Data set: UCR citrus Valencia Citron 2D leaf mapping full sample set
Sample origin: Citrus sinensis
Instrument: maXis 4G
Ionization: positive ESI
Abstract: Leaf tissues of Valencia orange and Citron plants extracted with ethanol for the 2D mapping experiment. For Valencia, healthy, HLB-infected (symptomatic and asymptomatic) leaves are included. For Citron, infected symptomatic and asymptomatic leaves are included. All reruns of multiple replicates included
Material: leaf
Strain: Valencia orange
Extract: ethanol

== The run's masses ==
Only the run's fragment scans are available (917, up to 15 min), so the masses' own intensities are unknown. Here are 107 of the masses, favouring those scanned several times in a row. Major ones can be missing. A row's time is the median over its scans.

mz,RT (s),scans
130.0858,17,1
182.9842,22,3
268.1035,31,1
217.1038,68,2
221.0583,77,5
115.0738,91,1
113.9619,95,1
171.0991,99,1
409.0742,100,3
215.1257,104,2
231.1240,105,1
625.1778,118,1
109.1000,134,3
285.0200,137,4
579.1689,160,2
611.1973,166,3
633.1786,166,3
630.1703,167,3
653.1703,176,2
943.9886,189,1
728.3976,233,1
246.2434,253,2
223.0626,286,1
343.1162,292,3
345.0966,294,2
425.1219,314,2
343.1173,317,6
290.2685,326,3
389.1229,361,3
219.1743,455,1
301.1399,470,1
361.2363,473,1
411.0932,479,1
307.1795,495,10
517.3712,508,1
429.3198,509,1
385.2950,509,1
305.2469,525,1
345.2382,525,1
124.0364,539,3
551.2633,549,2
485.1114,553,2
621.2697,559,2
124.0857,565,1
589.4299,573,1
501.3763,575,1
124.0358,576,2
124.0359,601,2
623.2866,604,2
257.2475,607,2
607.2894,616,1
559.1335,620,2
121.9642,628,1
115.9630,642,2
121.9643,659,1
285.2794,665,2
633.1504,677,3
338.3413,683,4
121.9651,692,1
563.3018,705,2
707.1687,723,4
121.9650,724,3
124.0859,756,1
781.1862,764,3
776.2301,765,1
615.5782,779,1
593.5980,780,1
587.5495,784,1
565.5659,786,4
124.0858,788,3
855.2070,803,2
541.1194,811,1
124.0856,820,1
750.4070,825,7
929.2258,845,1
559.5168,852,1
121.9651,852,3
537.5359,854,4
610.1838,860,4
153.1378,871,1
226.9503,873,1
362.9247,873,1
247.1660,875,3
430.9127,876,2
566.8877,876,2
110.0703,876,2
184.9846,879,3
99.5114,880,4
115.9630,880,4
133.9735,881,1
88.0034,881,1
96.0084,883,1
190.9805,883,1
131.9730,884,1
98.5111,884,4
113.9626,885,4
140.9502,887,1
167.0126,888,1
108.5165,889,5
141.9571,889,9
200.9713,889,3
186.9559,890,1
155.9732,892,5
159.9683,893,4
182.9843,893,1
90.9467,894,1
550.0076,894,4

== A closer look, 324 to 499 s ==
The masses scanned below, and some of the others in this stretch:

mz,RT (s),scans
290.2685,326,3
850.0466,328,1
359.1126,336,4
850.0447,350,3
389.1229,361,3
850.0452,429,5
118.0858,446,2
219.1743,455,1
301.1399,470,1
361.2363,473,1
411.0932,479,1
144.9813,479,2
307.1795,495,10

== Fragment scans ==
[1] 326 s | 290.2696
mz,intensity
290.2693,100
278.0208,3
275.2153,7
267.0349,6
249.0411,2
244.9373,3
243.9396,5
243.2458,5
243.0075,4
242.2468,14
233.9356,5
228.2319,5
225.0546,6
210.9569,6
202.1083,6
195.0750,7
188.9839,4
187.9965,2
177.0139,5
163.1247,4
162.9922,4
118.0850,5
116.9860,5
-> Tentative composition C16H36NO3+. A better scan would help confirm this.

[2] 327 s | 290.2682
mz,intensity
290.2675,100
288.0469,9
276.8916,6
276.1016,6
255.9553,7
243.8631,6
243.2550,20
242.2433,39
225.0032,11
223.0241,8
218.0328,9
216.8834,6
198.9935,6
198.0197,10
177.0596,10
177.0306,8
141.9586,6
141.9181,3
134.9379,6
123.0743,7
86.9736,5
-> Tentative composition C16H36NO3+. A better scan would help confirm this.

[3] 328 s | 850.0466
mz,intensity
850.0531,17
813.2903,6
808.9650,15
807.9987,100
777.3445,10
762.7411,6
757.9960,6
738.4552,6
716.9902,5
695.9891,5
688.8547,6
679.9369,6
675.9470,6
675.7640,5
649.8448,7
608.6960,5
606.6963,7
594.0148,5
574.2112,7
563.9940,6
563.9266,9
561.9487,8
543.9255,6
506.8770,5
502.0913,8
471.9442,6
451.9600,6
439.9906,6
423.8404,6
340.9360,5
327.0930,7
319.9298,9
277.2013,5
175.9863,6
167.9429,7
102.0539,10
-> Losses from the precursor: C3H6 to 807.9987. Formula: undetermined. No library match.

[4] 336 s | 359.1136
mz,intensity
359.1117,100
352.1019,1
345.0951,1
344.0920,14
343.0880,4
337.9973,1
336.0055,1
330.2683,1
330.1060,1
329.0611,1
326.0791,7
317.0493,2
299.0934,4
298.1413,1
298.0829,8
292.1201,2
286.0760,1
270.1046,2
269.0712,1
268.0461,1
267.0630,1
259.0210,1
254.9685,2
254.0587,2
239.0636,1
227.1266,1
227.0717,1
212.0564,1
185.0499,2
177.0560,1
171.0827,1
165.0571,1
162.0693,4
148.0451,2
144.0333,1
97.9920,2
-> C19H19O7+; most likely C19H18O7 as [M+H]+. No structure assigned.

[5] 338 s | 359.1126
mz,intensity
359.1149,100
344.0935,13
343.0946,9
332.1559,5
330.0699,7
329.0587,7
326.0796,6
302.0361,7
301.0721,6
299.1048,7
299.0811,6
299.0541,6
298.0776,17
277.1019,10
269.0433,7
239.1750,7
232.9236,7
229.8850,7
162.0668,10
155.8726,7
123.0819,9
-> Ion formula C19H19O7+; adduct and structure open.

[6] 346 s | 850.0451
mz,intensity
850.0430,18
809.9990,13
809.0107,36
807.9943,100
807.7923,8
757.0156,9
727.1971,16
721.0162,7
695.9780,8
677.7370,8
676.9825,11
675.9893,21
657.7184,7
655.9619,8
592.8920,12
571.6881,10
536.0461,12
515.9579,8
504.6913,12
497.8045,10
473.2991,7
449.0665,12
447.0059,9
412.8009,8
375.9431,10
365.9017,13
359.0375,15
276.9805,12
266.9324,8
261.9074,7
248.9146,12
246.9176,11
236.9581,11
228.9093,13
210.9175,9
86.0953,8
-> Losses from the precursor: C3H6 to 807.9943. Formula: undetermined. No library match.

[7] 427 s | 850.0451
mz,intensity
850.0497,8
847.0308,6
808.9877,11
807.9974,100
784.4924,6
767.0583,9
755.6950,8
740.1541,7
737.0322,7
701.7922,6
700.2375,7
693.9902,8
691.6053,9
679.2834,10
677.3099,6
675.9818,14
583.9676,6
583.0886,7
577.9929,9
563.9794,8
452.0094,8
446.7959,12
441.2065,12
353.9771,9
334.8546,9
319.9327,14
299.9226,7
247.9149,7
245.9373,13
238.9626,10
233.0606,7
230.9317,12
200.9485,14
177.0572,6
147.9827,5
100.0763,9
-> Losses from the precursor: C3H6 to 807.9974. Formula: undetermined. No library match.

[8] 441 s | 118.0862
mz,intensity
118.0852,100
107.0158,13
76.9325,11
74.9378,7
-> Ion formula C5H12NO2+; adduct and structure open.

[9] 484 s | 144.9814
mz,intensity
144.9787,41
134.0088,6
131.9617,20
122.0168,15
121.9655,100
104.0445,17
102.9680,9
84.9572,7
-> Likely inorganic or metal-containing ion.

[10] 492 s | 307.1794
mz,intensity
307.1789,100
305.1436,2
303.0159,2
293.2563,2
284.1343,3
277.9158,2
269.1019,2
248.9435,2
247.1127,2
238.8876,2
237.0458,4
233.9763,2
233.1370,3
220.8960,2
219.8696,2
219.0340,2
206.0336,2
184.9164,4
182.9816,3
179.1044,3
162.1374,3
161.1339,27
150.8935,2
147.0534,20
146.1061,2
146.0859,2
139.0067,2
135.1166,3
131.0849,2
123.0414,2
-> Ion formula C20H23N2O+; adduct and structure open.

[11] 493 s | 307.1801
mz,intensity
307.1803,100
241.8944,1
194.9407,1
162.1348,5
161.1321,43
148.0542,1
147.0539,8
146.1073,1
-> Ion formula C20H23N2O+; adduct and structure open. A better scan would help confirm this.
Fragment ions:
147.0539 = C8H7N2O+
161.1321 = C12H17+

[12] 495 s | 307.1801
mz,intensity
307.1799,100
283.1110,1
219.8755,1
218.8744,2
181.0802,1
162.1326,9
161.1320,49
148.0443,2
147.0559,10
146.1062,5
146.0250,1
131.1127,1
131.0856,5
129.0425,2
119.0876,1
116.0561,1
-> Ion formula C20H23N2O+; adduct and structure open. A better scan would help confirm this.
Fragment ions:
131.0856 = C10H11+
147.0559 = C8H7N2O+
161.1320 = C12H17+
307.1799 = C20H23N2O+ precursor

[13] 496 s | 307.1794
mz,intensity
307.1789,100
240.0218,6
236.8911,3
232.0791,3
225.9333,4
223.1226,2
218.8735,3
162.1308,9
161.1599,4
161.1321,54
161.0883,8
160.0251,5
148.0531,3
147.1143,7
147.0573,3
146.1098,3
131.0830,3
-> Ion formula C20H23N2O+; adduct and structure open. A better scan would help confirm this.
Fragment ions:
161.1321 = C12H17+
223.1226 = C15H15N2+ (loss of C5H8O)
307.1789 = C20H23N2O+ precursor

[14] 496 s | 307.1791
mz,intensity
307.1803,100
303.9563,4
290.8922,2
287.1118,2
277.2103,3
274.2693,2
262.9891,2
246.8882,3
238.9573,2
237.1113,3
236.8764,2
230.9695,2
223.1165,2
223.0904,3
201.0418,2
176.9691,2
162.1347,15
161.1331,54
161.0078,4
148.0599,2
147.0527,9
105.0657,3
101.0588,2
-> Ion formula C20H23N2O+; adduct and structure open. A better scan would help confirm this.
Fragment ions:
161.1331 = C12H17+
307.1803 = C20H23N2O+ precursor

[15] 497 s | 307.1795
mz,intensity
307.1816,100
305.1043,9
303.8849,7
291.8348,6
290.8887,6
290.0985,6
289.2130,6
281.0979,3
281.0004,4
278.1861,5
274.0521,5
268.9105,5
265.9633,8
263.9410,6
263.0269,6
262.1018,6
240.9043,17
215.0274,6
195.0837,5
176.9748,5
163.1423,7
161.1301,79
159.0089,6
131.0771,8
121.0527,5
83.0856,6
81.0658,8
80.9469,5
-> Tentative composition C20H23N2O+.

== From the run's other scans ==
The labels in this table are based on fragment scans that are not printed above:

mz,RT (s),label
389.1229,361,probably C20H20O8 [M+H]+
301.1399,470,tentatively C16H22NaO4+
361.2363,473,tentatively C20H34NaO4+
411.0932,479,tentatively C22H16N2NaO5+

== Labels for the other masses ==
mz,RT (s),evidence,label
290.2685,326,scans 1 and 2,tentatively C16H36NO3+
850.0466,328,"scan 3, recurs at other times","unlabelled (perhaps background, or a peak's tail)"
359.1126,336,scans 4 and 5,probably C19H18O7 [M+H]+
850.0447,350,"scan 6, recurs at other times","unlabelled (perhaps background, or a peak's tail)"
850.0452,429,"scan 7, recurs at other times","unlabelled (perhaps background, or a peak's tail)"
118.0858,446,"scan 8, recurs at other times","probably C5H12NO2+ (perhaps background, or a peak's tail)"
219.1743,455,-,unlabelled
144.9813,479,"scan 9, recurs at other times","probably an inorganic or metal-containing ion (perhaps background, or a peak's tail)"
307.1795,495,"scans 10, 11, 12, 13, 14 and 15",probably C20H23N2O+